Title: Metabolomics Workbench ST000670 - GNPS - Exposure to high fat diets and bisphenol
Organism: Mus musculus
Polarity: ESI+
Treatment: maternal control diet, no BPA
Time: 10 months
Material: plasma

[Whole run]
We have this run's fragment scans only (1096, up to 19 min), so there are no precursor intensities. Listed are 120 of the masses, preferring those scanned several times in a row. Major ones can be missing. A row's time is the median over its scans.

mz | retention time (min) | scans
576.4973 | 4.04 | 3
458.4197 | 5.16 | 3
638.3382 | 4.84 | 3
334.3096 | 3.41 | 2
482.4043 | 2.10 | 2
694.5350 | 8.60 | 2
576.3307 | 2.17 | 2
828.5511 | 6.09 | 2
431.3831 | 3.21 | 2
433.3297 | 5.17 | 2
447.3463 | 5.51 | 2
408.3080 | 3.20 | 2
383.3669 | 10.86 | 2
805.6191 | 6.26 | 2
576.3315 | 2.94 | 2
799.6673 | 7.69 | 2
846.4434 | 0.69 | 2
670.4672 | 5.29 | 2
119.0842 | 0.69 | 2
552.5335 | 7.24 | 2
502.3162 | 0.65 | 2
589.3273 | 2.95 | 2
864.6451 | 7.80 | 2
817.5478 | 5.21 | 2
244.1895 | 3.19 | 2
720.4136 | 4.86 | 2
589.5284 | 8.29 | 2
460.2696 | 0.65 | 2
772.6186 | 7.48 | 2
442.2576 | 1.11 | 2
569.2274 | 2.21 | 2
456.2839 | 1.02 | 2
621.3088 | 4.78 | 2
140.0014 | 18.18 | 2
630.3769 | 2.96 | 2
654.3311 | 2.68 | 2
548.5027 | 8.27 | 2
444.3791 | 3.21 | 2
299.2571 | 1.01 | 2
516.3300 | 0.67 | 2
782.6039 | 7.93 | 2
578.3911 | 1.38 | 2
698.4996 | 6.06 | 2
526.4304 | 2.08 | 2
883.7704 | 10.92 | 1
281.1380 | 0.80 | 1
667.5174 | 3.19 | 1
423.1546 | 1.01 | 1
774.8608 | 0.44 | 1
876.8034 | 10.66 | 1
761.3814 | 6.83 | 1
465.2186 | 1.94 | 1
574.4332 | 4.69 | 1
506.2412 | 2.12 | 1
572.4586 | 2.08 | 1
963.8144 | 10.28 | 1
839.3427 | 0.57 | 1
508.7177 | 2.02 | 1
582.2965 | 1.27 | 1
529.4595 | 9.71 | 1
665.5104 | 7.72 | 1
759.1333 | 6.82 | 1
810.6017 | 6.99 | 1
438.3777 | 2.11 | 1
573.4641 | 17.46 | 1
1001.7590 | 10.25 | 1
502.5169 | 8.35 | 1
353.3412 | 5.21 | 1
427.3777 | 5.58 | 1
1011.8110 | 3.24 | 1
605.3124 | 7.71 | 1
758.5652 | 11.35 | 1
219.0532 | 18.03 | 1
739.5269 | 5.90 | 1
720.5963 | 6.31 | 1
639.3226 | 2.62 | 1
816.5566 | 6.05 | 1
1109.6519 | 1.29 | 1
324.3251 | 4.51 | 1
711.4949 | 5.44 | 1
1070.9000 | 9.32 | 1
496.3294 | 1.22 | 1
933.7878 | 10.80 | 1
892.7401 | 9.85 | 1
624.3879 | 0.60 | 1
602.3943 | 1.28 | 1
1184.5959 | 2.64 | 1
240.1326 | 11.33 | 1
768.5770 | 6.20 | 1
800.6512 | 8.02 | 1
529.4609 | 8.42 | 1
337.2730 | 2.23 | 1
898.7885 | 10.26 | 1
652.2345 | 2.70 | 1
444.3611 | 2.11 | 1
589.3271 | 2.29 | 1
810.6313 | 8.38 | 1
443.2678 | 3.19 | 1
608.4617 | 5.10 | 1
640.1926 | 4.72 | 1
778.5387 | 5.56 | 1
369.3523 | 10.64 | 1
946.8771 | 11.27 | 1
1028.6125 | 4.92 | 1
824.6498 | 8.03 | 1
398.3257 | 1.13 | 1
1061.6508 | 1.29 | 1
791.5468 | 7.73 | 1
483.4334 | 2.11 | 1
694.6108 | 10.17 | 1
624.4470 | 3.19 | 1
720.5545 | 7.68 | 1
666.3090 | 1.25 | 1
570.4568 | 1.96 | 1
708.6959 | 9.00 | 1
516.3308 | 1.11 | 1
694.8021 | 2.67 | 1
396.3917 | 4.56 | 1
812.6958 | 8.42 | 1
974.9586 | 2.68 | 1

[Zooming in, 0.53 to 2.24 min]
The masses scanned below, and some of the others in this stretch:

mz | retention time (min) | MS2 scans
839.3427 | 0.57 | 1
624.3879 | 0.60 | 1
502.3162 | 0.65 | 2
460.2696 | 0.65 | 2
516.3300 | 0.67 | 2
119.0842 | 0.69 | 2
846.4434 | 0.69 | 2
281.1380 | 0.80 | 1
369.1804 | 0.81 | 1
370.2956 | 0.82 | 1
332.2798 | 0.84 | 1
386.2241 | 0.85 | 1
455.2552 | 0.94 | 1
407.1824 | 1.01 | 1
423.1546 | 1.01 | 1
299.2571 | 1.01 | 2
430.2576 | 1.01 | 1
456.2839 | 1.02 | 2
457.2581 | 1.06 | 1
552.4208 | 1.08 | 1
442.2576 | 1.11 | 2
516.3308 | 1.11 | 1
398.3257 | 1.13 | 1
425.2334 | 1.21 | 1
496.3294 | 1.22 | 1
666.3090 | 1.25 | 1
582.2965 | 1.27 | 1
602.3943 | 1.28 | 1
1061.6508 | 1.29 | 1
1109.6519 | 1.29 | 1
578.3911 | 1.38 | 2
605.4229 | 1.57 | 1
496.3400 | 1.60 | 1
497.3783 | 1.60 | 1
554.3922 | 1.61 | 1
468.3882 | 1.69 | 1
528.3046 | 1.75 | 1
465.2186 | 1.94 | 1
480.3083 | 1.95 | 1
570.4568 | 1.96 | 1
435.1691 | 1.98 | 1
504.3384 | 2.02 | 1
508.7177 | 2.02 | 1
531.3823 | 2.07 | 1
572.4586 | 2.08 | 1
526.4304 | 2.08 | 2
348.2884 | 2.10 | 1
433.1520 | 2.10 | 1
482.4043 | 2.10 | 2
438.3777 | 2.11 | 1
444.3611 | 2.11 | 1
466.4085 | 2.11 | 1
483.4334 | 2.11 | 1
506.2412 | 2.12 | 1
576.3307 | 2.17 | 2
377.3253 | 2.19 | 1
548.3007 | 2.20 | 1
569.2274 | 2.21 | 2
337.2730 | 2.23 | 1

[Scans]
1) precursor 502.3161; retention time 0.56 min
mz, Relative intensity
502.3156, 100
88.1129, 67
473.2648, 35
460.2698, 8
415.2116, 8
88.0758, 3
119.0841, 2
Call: Mass differences fit C3H6 to 460.2698. By mass alone: 88.1129 C5H14N+.

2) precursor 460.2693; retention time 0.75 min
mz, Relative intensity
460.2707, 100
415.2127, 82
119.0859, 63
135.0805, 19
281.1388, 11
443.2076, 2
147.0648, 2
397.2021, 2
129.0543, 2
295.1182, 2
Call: Tentative composition C26H38NO6+. Estimated probability 0.59.
Fragment ions: 119.0859: C9H11+; 135.0805: C9H11O+; 281.1388: C15H21O5+; 415.2127: C24H31O6+ (loss of C2H7N); 460.2707: precursor

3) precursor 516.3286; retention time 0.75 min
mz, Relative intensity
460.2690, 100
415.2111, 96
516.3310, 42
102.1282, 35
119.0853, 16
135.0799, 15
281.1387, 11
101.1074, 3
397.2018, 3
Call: By mass alone: 119.0853 C9H11+, 102.1282 C6H16N+. Formula candidates: C30H46NO6+ 0.10.

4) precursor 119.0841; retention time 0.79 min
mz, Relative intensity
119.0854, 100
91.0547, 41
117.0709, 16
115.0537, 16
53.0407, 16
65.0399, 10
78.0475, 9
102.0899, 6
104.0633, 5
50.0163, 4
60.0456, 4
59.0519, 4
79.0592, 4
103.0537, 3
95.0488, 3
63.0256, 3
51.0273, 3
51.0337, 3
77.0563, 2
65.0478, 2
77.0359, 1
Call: By mass alone: 91.0547 C7H7+, 60.0456 C2H6NO+. Possible markers: 91.0547 (benzyl or tropylium).

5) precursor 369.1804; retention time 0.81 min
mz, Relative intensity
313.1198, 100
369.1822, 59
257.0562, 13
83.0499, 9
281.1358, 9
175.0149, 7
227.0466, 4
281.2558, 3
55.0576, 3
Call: Tentative composition C21H25N2O4+. Estimated probability 0.73.
Fragment ions: 83.0499: C5H7O+; 227.0466: C12H7N2O3+; 257.0562: C13H9N2O4+; 313.1198: C17H17N2O4+ (loss of C4H8); 369.1822: precursor

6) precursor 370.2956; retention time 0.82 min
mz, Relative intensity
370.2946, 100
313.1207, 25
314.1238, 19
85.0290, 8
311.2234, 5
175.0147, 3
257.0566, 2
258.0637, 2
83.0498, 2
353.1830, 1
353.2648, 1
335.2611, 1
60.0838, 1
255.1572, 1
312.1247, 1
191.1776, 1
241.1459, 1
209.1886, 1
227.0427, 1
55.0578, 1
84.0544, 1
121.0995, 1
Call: Tentative composition C21H40NO4+. The call may need more than this one scan.

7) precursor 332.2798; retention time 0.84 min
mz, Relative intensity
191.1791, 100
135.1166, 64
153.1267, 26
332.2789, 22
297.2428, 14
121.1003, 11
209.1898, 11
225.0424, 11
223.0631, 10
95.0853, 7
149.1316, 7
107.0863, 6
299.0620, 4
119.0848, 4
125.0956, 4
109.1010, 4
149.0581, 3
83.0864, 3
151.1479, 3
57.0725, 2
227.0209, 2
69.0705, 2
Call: Ion C18H38NO4+, likely [M+NH4]+ of C18H34O4; structure open.

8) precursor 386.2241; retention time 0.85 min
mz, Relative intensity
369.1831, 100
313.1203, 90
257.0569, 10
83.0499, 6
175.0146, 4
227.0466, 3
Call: By mass alone: 83.0499 C5H7O+. Formula candidates: C25H28N3O+ 0.11.

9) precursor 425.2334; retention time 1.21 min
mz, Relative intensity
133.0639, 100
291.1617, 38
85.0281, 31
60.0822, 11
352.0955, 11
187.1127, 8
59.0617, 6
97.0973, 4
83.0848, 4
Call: By mass alone: 85.0281 C4H5O2+. Possible markers: 85.0281 (the acylcarnitine marker). Formula candidates: C27H29N4O+ 0.25.

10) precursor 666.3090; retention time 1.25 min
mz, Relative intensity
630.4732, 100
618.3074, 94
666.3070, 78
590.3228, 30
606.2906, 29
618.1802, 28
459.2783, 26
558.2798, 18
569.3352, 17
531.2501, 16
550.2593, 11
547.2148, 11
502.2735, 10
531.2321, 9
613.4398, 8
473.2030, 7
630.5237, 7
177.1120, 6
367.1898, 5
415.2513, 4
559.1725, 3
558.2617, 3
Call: Mass differences fit CH4S to 618.3074, C2H4O2 to 606.2906.

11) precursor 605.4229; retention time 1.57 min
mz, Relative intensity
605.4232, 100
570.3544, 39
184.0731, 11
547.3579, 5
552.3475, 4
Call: Ion formula C30H62NaO10+; adduct and structure open. Another ion of the same compound would help confirm this.

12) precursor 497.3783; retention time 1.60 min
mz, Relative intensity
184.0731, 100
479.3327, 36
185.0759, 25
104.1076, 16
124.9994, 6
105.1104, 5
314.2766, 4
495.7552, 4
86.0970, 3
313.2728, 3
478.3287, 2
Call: Tentatively the lipid LPC O-17:0 (C25H54NO6P, [M+H]+). What was isolated is the M+1 isotope of that ion. Estimated probability 0.57.

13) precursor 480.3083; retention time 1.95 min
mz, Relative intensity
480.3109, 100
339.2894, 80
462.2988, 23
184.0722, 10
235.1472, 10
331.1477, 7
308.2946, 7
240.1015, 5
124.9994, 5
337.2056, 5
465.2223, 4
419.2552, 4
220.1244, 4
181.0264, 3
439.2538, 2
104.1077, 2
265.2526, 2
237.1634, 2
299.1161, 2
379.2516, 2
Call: Ion formula C23H47NO7P+; adduct and structure open. Estimated probability 1.00. Likely class: Glycerophospholipids.
Fragment ions: 124.9994: C2H6O4P+; 181.0264: C5H10O5P+; 184.0722: C5H15NO4P+; 308.2946: C20H38NO+; 339.2894: C21H39O3+; 419.2552: C21H40O6P+ (loss of C2H7NO); 462.2988: C23H45NO6P+ (loss of H2O); 480.3109: precursor

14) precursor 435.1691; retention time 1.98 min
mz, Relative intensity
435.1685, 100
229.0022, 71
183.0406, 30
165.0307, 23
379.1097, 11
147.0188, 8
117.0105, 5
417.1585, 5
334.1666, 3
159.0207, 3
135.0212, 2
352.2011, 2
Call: Ion formula C19H33O7P2+; adduct and structure open. Estimated probability 0.95. Likely class: Benzene and substituted derivatives. May be an in-source fragment.
Fragment ions: 165.0307: C5H10O4P+; 229.0022: C5H11O6P2+; 379.1097: C15H25O7P2+ (loss of C4H8); 417.1585: C19H31O6P2+ (loss of H2O); 435.1685: precursor

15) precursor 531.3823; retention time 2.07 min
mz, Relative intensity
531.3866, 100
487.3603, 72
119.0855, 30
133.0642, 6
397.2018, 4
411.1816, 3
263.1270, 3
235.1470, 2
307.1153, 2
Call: Tentative composition C27H56NaO8+. Another ion of the same compound would help confirm this. Estimated probability 0.64.
Fragment ions: 119.0855: C9H11+; 133.0642: C9H9O+; 531.3866: precursor

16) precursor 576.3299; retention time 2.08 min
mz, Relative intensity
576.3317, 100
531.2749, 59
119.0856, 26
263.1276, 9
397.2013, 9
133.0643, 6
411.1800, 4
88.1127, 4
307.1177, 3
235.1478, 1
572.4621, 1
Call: By mass alone: 119.0856 C9H11+, 88.1127 C5H14N+. Formula candidates: C28H51NO9P+ 0.25; C35H46NO6+ 0.08.

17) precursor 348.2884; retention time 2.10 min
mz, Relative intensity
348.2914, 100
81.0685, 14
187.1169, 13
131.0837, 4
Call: Ion formula C22H38NO2+; adduct and structure open.

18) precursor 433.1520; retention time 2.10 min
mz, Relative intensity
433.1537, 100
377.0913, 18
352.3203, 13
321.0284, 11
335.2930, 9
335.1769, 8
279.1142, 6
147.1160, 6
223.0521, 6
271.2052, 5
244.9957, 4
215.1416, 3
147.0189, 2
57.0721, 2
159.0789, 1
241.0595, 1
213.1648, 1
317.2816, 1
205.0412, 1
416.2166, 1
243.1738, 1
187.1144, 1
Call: Mass differences fit C4H8 to 377.0913, H3PO4 to 335.1769.

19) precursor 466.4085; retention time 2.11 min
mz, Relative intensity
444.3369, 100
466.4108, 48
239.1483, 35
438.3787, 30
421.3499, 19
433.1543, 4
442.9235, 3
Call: Mass differences fit C2H4 to 438.3787, C2H7N to 421.3499.

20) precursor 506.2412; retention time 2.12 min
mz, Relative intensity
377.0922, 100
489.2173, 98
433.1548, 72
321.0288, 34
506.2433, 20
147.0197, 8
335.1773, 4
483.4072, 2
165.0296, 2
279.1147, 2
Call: Ion C23H42NO7P2+, likely [M+NH4]+ of C23H38O7P2; structure open. Estimated probability 0.81.
Fragment ions: 147.0197: C5H8O3P+; 321.0288: C11H15O7P2+; 335.1773: C19H28O3P+; 377.0922: C15H23O7P2+; 433.1548: C19H31O7P2+ (loss of C4H11N); 489.2173: C23H39O7P2+ (loss of NH3); 506.2433: precursor
Ranked candidates for C23H38O7P2 [M+NH4]+: CC(C)(C)c1cc(C(C)(C)C)c(OP2OCC3(CO2)COP(=O)(O)OC3)c(C(C)(C)C)c1 (in silico), p=0.18; not listed, p=0.82

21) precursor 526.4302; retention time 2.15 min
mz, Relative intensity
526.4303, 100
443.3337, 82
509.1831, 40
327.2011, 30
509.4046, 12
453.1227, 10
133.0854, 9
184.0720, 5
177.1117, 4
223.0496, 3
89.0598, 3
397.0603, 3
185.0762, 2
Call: Ion formula C27H60NO8+; adduct and structure open. A better scan would help confirm this.

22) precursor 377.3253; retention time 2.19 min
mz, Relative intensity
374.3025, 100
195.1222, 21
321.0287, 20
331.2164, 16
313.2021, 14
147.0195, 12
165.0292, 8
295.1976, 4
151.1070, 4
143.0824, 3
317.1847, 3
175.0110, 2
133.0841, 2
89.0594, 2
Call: Ion C21H45O5+, likely [M+H]+ of C21H44O5; structure open.

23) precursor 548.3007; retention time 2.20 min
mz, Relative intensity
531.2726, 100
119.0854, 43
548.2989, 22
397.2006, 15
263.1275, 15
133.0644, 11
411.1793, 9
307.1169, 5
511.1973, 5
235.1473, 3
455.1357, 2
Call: Ion C33H42NO6+, likely [M+NH4]+ of C33H38O6; structure open. Estimated probability 0.90.
Fragment ions: 119.0854: C9H11+; 133.0644: C9H9O+; 263.1275: C15H19O4+; 307.1169: C16H19O6+; 397.2006: C24H29O5+; 411.1793: C24H27O6+; 531.2726: C33H39O6+ (loss of NH3); 548.2989: precursor

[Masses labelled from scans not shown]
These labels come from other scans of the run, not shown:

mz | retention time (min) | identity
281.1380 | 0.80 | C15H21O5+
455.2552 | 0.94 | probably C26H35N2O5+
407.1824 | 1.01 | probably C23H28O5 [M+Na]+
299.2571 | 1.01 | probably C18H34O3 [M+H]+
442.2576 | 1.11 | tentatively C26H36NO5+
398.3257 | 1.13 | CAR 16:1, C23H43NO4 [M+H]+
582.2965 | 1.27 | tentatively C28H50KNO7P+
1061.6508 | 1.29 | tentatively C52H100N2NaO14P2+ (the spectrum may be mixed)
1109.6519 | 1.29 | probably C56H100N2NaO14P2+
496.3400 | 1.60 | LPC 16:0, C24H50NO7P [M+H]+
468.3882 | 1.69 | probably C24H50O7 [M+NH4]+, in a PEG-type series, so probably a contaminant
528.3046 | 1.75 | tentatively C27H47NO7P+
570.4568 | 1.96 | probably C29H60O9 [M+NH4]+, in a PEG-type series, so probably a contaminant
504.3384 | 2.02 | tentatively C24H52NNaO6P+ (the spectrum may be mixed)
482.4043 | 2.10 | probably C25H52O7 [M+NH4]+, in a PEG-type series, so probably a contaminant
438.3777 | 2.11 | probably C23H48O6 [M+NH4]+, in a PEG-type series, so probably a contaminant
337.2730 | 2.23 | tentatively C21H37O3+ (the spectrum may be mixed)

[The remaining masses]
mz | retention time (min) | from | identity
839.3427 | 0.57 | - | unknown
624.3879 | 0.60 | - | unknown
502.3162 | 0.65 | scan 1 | unknown
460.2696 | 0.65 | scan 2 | tentatively C26H38NO6+
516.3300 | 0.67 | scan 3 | unknown
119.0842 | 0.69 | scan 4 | unknown
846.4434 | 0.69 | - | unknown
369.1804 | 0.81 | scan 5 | tentatively C21H25N2O4+
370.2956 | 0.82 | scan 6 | tentatively C21H40NO4+
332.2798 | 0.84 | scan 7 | probably C18H34O4 [M+NH4]+
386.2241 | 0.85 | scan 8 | unknown
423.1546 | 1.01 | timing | probably [M+K]+ of the molecule that gives 407.1824 (C23H28O5)
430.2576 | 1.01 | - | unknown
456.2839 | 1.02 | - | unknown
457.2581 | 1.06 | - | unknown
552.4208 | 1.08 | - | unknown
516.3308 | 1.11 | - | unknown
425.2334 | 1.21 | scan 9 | unknown
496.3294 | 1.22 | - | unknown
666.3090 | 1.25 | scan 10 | unknown
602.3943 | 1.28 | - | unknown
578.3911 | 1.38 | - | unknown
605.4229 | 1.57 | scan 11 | probably C30H62NaO10+
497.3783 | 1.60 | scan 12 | perhaps an isotope peak of C25H55NO6P+
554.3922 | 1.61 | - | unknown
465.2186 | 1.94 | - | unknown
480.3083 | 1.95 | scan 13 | C23H47NO7P+
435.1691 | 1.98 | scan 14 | C19H33O7P2+
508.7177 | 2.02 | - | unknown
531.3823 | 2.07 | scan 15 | tentatively C27H56NaO8+
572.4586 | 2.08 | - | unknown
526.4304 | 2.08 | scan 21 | probably C27H60NO8+, in a PEG-type series, so probably a contaminant
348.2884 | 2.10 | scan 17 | probably C22H38NO2+
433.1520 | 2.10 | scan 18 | unknown
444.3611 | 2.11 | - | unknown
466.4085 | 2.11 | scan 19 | unknown
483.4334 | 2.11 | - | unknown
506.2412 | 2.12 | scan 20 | probably C23H38O7P2 [M+NH4]+
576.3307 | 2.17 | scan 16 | unknown
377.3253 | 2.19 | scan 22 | probably C21H44O5 [M+H]+
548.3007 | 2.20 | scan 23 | probably C33H38O6 [M+NH4]+
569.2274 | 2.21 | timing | probably [M+K]+ of the molecule that gives 548.3007 (C33H38O6)

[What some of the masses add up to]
- At 1.01 min, 2 masses probably come from one molecule, C23H28O5: 407.1824 [M+Na]+ and 423.1546 [M+K]+.
- At 2.20 min, 2 masses probably come from one molecule, C33H38O6: 548.3007 [M+NH4]+ and 569.2274 [M+K]+.